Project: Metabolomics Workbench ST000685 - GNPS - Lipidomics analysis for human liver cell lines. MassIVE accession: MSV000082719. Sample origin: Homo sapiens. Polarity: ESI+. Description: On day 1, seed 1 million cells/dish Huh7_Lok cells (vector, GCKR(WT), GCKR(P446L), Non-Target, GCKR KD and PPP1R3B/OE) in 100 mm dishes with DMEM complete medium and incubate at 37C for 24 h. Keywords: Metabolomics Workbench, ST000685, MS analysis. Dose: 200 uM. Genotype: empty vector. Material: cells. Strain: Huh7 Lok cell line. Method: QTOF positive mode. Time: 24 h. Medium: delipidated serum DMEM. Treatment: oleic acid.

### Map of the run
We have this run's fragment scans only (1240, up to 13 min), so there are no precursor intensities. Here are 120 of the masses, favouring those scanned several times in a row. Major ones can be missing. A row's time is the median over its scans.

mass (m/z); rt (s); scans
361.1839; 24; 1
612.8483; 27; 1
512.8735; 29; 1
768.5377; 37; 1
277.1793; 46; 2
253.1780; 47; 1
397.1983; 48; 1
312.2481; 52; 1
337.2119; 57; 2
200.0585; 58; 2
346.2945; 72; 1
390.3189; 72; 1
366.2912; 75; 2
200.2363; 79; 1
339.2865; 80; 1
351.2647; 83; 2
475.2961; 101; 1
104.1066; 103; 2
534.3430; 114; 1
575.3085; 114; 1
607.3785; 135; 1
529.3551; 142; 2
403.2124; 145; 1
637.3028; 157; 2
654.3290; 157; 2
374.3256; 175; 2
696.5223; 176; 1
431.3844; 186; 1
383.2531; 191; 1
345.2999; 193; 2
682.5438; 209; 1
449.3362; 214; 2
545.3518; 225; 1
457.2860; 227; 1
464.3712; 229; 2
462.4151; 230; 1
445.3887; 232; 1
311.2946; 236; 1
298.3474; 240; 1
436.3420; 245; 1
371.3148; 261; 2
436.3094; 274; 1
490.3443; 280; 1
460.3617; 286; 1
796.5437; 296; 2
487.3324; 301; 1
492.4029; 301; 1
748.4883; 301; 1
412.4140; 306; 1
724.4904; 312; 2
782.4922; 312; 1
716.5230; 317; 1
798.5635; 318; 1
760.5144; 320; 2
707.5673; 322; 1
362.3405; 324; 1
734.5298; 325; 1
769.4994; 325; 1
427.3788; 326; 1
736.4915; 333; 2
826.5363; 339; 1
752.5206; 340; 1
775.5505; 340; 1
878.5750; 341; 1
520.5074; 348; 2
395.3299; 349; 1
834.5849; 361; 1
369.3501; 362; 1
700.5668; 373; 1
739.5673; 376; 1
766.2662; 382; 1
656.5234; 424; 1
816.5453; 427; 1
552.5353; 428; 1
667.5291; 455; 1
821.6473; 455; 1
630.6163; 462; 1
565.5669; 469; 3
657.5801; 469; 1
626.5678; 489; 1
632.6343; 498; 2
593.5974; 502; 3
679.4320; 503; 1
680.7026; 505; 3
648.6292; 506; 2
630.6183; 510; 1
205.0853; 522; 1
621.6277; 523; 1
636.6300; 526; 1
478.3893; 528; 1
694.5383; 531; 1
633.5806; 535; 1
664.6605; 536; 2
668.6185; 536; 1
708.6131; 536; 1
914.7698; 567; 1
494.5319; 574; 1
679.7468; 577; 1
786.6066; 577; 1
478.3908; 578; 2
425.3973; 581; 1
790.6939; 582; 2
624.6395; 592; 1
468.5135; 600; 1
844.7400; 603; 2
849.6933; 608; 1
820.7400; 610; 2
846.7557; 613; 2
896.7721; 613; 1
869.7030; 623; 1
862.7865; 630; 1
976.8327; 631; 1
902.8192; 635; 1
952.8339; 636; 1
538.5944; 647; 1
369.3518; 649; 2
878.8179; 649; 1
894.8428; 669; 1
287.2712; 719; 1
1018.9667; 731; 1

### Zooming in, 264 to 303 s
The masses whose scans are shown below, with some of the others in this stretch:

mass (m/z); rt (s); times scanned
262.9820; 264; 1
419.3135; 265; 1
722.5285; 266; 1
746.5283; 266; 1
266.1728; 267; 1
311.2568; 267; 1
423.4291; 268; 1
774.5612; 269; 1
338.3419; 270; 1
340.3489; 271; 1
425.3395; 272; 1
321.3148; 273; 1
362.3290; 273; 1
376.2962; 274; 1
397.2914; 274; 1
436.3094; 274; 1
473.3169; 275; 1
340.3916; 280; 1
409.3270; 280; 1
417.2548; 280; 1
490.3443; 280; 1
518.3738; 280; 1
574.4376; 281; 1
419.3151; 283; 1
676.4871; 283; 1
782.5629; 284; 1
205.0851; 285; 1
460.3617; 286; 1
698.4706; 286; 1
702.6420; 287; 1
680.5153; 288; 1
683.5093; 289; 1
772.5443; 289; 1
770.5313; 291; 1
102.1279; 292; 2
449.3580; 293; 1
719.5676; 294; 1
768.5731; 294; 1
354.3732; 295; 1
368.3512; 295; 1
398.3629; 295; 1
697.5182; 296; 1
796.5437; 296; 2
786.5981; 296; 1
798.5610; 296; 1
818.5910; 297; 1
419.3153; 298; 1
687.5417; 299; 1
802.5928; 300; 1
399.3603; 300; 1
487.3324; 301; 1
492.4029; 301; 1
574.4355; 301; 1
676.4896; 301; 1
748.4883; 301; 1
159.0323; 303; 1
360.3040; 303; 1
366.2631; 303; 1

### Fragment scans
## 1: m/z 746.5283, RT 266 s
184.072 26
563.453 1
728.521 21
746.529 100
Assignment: Tentatively the lipid PC 32:2;O (C40H76NO9P, [M+H]+).
Assigned peaks: m/z 746.529 C40H77NO9P+ precursor | m/z 728.521 C40H75NO8P+ | m/z 184.072 C5H15NO4P+

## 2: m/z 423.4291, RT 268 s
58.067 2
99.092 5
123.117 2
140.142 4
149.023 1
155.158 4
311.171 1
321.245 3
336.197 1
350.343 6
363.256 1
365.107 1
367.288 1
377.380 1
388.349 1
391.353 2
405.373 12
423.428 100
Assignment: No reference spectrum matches. No confident formula. By mass alone: 123.117 C9H15+, 99.092 C5H11N2+.

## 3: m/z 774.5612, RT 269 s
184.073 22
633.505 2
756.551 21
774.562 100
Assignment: Likely the lipid PC 34:2;O (C42H80NO9P, [M+H]+).
Assigned peaks: m/z 774.562 C42H81NO9P+ precursor | m/z 756.551 C42H79NO8P+ | m/z 184.073 C5H15NO4P+

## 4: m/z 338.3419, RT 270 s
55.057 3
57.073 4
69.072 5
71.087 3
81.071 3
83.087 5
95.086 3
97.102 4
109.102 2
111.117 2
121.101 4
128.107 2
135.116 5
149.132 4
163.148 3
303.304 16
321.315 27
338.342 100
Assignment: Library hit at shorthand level: FA 22:1 amide | C22H43NO | [M+H]+. The chain is known only by its carbons and double bonds.
Assigned peaks: m/z 338.342 C22H44NO+ precursor | m/z 321.315 C22H41O+ | m/z 303.304 C22H39+ | m/z 163.148 C12H19+ | m/z 149.132 C11H17+ | m/z 135.116 C10H15+ | m/z 128.107 C7H14NO+ | m/z 121.101 C9H13+ | m/z 111.117 C8H15+ | m/z 109.102 C8H13+ | m/z 97.102 C7H13+ | m/z 95.086 C7H11+ | m/z 83.087 C6H11+ | m/z 81.071 C6H9+

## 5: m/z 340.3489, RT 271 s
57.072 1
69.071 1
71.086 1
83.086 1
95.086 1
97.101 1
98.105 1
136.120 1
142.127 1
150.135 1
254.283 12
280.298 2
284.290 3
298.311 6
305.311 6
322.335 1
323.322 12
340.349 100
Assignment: Tentative composition C22H44NO+. What was isolated is the M+2 isotope of that ion.

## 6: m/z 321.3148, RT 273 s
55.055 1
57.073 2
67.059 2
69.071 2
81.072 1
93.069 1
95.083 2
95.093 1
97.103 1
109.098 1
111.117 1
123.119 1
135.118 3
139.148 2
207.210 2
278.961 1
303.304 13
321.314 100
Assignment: Elutes with scan 4, and together they fit one molecule, C22H43NO, as [M+H]+ there and [M+H-NH3]+ here. That would make the ion C22H41O+.
Assigned peaks: m/z 321.314 C22H41O+ precursor | m/z 303.304 C22H39+ | m/z 207.210 C15H27+ | m/z 139.148 C10H19+ | m/z 111.117 C8H15+ | m/z 93.069 C7H9+ | m/z 69.071 C5H9+ | m/z 55.055 C4H7+

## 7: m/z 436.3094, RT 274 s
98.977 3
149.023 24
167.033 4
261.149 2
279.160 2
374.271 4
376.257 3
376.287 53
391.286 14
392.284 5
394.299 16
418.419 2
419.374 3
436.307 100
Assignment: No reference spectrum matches. Tentative formulas, best first: C22H46NO5S+, score 0.55. Assuming C22H46NO5S+: peaks explained: 394.299 C20H44NO4S+, 392.284 C20H42NO4S+, 391.286 C21H43O4S+, 376.287 C20H42NO3S+, 374.271 C20H40NO3S+. Precursor loses C2H2O to 394.299, CH3NO to 391.286, C2H4O2 to 376.287.

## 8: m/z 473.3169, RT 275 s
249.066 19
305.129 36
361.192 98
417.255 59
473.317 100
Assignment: Tentative composition C29H46O3P+.
Assigned peaks: m/z 473.317 C29H46O3P+ precursor | m/z 417.255 C25H38O3P+ | m/z 361.192 C21H30O3P+ | m/z 305.129 C17H22O3P+ | m/z 249.066 C13H14O3P+

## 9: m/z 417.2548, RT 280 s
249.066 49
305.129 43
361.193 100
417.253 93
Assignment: Ion C25H38O3P+, likely [M+H]+ of C25H37O3P; structure open.
Possible structures for C25H37O3P [M+H]+ (probability): CC(C)(C)c1ccc(OP(C)(=O)Oc2ccc(C(C)(C)C)cc2C(C)(C)C)cc1 (in silico): 0.08 | Cc1ccc(OP(O)Oc2ccc(C(C)(C)C)cc2C(C)(C)C)c(C(C)(C)C)c1: 0.05 | Cc1cc(C(C)(C)C)ccc1OP(O)Oc1ccc(C(C)(C)C)cc1C(C)(C)C: 0.04 | none of these: 0.83
Assigned peaks: m/z 417.253 C25H38O3P+ precursor | m/z 361.193 C21H30O3P+ | m/z 305.129 C17H22O3P+ | m/z 249.066 C13H14O3P+

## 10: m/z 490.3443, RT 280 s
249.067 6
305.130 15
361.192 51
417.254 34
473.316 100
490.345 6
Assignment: Tentative composition C29H49NO3P+.
Assigned peaks: m/z 490.345 C29H49NO3P+ precursor | m/z 473.316 C29H46O3P+ | m/z 417.254 C25H38O3P+ | m/z 361.192 C21H30O3P+ | m/z 305.130 C17H22O3P+ | m/z 249.067 C13H14O3P+

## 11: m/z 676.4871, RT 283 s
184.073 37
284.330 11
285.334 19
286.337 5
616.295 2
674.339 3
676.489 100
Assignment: Fragments are those of a phosphatidylcholine. Mass fits PC 28:1, C36H70NO8P, as [M+H]+.
Assigned peaks: m/z 676.489 C36H71NO8P+ precursor | m/z 284.330 C19H42N+ | m/z 184.073 C5H15NO4P+

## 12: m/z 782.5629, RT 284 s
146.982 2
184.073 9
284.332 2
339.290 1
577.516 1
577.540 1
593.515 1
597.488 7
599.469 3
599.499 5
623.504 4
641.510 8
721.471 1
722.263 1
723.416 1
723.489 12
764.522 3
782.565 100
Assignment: Ion C42H82NNaO8P+, likely [M+Na]+ of C42H82NO8P; structure open.
Assigned peaks: m/z 782.565 C42H82NNaO8P+ precursor | m/z 723.489 C39H73NaO8P+ | m/z 339.290 C21H39O3+ | m/z 284.332 C19H42N+ | m/z 146.982 C2H5NaO4P+

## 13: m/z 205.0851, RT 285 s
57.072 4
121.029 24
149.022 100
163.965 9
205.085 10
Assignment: [M+H-H2O]+ of C12H14O4; probably Monobutyl phthalate, CCCCOC(=O)c1ccccc1C(=O)O or a near isomer.
Possible structures for C12H14O4 [M+H-H2O]+ (probability): Monobutyl phthalate, CCCCOC(=O)c1ccccc1C(=O)O: 0.39 | none of these: 0.61
Assigned peaks: m/z 205.085 C12H13O3+ precursor | m/z 149.022 C8H5O3+ | m/z 121.029 C7H5O2+

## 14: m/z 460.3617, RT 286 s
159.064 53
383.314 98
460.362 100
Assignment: Tentative composition C25H50NO6+.
Assigned peaks: m/z 460.362 C25H50NO6+ precursor | m/z 383.314 C23H43O4+ | m/z 159.064 C7H11O4+

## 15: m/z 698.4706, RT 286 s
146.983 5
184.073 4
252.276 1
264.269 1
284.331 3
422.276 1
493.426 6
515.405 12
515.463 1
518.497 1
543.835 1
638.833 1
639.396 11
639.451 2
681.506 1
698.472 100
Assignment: Elutes with scan 11, and the two masses fit one molecule, C36H70NO8P, as [M+H]+ there and [M+Na]+ here. Likely the lipid PC 28:1 (C36H70NO8P, [M+Na]+).
Assigned peaks: m/z 698.472 C36H70NNaO8P+ precursor | m/z 639.396 C33H61NaO8P+ | m/z 515.463 C31H63O5+ | m/z 284.331 C19H42N+ | m/z 264.269 C18H34N+

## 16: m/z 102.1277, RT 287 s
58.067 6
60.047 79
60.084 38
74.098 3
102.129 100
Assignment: Tentative composition C6H16N+.

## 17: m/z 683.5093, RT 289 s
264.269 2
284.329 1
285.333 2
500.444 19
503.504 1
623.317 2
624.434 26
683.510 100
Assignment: Ion C36H73N2NaO6P+, likely [M+Na]+ of C36H73N2O6P; structure open.
Assigned peaks: m/z 683.510 C36H73N2NaO6P+ precursor | m/z 624.434 C33H64NNaO6P+ | m/z 284.329 C19H42N+ | m/z 264.269 C18H34N+

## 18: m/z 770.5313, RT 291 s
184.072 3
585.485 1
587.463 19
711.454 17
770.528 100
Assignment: Tentatively the lipid PC 32:1;O (C40H78NO9P, [M+Na]+). This ion alone may not settle the call.
Assigned peaks: m/z 770.528 C40H78NNaO9P+ precursor | m/z 711.454 C37H69NaO9P+

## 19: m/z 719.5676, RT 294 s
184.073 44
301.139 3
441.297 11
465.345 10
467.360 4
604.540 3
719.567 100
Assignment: Ion C39H80N2O7P+, likely [M+H]+ of C39H79N2O7P; structure open. A better scan would help confirm this.
Assigned peaks: m/z 719.567 C39H80N2O7P+ precursor | m/z 604.540 C35H75NO4P+ | m/z 467.360 C23H52N2O5P+ | m/z 465.345 C23H50N2O5P+ | m/z 441.297 C21H46O7P+ | m/z 184.073 C5H15NO4P+

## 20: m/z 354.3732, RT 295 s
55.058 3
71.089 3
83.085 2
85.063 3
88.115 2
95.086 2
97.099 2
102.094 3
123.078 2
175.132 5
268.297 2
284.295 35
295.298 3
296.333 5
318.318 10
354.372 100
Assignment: Ion C23H48NO+, likely [M+H]+ of C23H47NO; structure open.
Possible structures for C23H47NO [M+H]+ (probability): amylamine-C18:0, CCCCCCCCCCCCCCCCCC(=O)NCCCCC: 0.08 | N-(3-methylbutyl)octadecanamide, CCCCCCCCCCCCCCCCCC(=O)NCCC(C)C: 0.03 | none of these: 0.89
Assigned peaks: m/z 354.372 C23H48NO+ precursor | m/z 296.333 C20H42N+ | m/z 295.298 C20H39O+ | m/z 284.295 C18H38NO+ | m/z 95.086 C7H11+ | m/z 83.085 C6H11+

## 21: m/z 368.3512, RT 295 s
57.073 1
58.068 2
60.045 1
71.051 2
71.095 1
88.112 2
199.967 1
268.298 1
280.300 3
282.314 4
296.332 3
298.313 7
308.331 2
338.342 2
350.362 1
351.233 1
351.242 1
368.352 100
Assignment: Tentative composition C23H46NO2+.
Assigned peaks: m/z 368.352 C23H46NO2+ precursor | m/z 338.342 C22H44NO+ | m/z 308.331 C21H42N+ | m/z 296.332 C20H42N+ | m/z 282.314 C19H40N+ | m/z 280.300 C19H38N+ | m/z 268.298 C18H38N+ | m/z 88.112 C5H14N+ | m/z 60.045 C2H6NO+

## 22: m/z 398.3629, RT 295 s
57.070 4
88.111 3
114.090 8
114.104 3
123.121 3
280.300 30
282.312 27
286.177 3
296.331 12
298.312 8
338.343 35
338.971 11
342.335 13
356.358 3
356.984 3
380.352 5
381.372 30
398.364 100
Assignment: Ion C24H48NO3+, likely [M+H]+ of C24H47NO3; structure open.
Assigned peaks: m/z 398.364 C24H48NO3+ precursor | m/z 380.352 C24H46NO2+ | m/z 342.335 C21H44NO2+ | m/z 338.343 C22H44NO+ | m/z 298.312 C19H40NO+ | m/z 296.331 C20H42N+ | m/z 280.300 C19H38N+ | m/z 114.090 C6H12NO+ | m/z 57.070 C4H9+

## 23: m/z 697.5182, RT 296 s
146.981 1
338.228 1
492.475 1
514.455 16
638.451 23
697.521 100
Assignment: Lipid SM 32:1;O2 (C37H75N2O6P, [M+Na]+); chains and positions are not fixed.
Assigned peaks: m/z 697.521 C37H75N2NaO6P+ precursor | m/z 638.451 C34H66NNaO6P+

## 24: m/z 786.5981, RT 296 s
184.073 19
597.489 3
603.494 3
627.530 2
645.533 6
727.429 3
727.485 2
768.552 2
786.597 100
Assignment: PC 36:2, C44H84NO8P, [M+H]+; phosphatidylcholine by its class-specific fragments.
Assigned peaks: m/z 786.597 C44H85NO8P+ precursor | m/z 603.494 C38H67O5+ | m/z 184.073 C5H15NO4P+

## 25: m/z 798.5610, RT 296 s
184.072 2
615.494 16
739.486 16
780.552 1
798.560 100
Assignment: Likely the lipid PC 34:1;O (C42H82NO9P, [M+Na]+).
Assigned peaks: m/z 798.560 C42H82NNaO9P+ precursor | m/z 780.552 C42H80NNaO8P+ | m/z 739.486 C39H73NaO9P+

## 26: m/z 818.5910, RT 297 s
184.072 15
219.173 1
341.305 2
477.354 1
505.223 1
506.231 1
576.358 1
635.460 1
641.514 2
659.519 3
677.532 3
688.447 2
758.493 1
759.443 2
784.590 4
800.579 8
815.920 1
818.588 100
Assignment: Tentatively the lipid PC 36:2;O2 (C44H84NO10P, [M+H]+). A better scan would help confirm this.
Assigned peaks: m/z 818.588 C44H85NO10P+ precursor | m/z 800.579 C44H83NO9P+ | m/z 677.532 C41H73O7+ | m/z 477.354 C29H49O5+ | m/z 341.305 C21H41O3+ | m/z 219.173 C15H23O+ | m/z 184.072 C5H15NO4P+

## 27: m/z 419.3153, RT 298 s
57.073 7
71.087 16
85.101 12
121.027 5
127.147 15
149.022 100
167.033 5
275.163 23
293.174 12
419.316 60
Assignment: [M+H]+ of C26H42O4; probably Diisononyl phthalate, CC(C)CCCCCCOC(=O)c1ccccc1C(=O)OCCCCCCC(C)C or a near isomer.
Assigned peaks: m/z 419.316 C26H43O4+ precursor | m/z 293.174 C17H25O4+ | m/z 275.163 C17H23O3+ | m/z 167.033 C8H7O4+ | m/z 149.022 C8H5O3+ | m/z 127.147 C9H19+ | m/z 121.027 C7H5O2+ | m/z 85.101 C6H13+ | m/z 71.087 C5H11+

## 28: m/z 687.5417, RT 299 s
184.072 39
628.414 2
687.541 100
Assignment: Ion C38H76N2O6P+, likely [M+H]+ of C38H75N2O6P; structure open.
Assigned peaks: m/z 687.541 C38H76N2O6P+ precursor | m/z 184.072 C5H15NO4P+

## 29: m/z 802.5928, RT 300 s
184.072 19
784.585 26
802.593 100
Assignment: Tentative composition C44H85NO9P+.
Assigned peaks: m/z 802.593 C44H85NO9P+ precursor | m/z 784.585 C44H83NO8P+ | m/z 184.072 C5H15NO4P+

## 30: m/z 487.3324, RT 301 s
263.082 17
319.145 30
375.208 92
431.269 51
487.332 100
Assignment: Ion C30H48O3P+, likely [M+H]+ of C30H47O3P; structure open. Class: Benzene and substituted derivatives.
Possible structures for C30H47O3P [M+H]+ (probability): CCP(=O)(Oc1ccc(C(C)(C)C)cc1C(C)(C)C)Oc1ccc(C(C)(C)C)cc1C(C)(C)C (in silico): 0.08 | bis(2,4-ditert-butyl-6-methylphenyl) hydrogen phosphite, Cc1cc(C(C)(C)C)cc(C(C)(C)C)c1OP(O)Oc1c(C)cc(C(C)(C)C)cc1C(C)(C)C: 0.06 | bis(2,4-ditert-butylphenyl) ethyl phosphite, CCOP(Oc1ccc(C(C)(C)C)cc1C(C)(C)C)Oc1ccc(C(C)(C)C)cc1C(C)(C)C: 0.04 | bis(2,6-ditert-butyl-4-methylphenyl) hydrogen phosphite, Cc1cc(C(C)(C)C)c(OP(O)Oc2c(C(C)(C)C)cc(C)cc2C(C)(C)C)c(C(C)(C)C)c1: 0.04 | none of these: 0.78
Assigned peaks: m/z 487.332 C30H48O3P+ precursor | m/z 431.269 C26H40O3P+ | m/z 375.208 C22H32O3P+ | m/z 319.145 C18H24O3P+ | m/z 263.082 C14H16O3P+

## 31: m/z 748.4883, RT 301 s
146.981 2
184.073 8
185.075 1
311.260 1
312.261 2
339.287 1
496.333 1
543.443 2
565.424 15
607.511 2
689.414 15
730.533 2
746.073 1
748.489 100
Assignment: Ion C40H72NNaO8P+, likely [M+Na]+ of C40H72NO8P; structure open.
Assigned peaks: m/z 748.489 C40H72NNaO8P+ precursor | m/z 689.414 C37H63NaO8P+ | m/z 146.981 C2H5NaO4P+

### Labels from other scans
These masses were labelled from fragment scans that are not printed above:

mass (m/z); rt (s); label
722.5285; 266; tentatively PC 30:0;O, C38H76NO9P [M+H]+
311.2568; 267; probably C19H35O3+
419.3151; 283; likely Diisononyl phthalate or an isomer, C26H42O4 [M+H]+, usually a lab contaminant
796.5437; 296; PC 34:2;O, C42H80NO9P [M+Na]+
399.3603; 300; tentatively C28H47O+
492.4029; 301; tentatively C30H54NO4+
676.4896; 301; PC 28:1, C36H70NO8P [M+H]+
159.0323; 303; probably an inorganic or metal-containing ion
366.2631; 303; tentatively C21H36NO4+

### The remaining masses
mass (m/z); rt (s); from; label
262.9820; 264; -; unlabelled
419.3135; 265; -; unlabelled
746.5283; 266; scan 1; tentatively PC 32:2;O, C40H76NO9P [M+H]+
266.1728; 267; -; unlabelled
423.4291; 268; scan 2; unlabelled
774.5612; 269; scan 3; likely PC 34:2;O, C42H80NO9P [M+H]+
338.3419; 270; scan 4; putatively FA 22:1 amide, C22H43NO [M+H]+, usually a lab contaminant
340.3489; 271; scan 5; perhaps an isotope peak of C22H44NO+
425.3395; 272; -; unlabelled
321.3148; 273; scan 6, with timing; probably [M+H-NH3]+ of the molecule that gives 338.3419 (putatively FA 22:1 amide), usually a lab contaminant
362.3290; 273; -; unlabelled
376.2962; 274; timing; probably [M+K]+ of the molecule that gives 338.3419 (putatively FA 22:1 amide), usually a lab contaminant
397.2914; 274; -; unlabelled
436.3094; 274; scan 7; unlabelled
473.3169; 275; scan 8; tentatively C29H46O3P+
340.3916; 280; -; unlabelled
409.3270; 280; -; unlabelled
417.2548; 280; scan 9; probably C25H37O3P [M+H]+
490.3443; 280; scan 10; tentatively C29H49NO3P+
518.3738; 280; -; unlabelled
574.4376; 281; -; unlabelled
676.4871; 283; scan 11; PC 28:1, C36H70NO8P [M+H]+
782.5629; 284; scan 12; probably C42H82NO8P [M+Na]+
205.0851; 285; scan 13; likely Monobutyl phthalate or an isomer, C12H14O4 [M+H-H2O]+, usually a lab contaminant
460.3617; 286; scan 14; tentatively C25H50NO6+
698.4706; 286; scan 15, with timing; probably [M+Na]+ of the molecule that gives 676.4871 (PC 28:1)
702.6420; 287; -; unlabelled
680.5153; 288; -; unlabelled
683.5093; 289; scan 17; probably C36H73N2O6P [M+Na]+
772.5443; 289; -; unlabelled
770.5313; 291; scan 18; tentatively PC 32:1;O, C40H78NO9P [M+Na]+
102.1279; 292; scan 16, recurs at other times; tentatively C6H16N+ (perhaps background, or a peak's tail)
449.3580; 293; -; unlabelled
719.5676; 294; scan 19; probably C39H79N2O7P [M+H]+
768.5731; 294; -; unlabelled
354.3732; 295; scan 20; probably C23H47NO [M+H]+
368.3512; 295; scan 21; tentatively C23H46NO2+
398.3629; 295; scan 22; probably C24H47NO3 [M+H]+
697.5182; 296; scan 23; SM 32:1;O2, C37H75N2O6P [M+Na]+
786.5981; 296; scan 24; PC 36:2, C44H84NO8P [M+H]+
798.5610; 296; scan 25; likely PC 34:1;O, C42H82NO9P [M+Na]+
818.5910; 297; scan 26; tentatively PC 36:2;O2, C44H84NO10P [M+H]+
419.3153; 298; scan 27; likely Diisononyl phthalate or an isomer, C26H42O4 [M+H]+, usually a lab contaminant
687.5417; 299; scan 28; probably C38H75N2O6P [M+H]+
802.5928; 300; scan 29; tentatively C44H85NO9P+
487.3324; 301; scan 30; probably C30H47O3P [M+H]+
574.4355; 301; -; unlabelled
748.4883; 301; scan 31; probably C40H72NO8P [M+Na]+
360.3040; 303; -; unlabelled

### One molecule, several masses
- At 270 s, 3 masses probably come from one molecule, putatively FA 22:1 amide (C22H43NO), usually a lab contaminant: 338.3419 [M+H]+, 376.2962 [M+K]+ and 321.3148 [M+H-NH3]+.
- At 283 s, 2 masses probably come from one molecule, PC 28:1 (C36H70NO8P): 676.4871 [M+H]+ and 698.4706 [M+Na]+.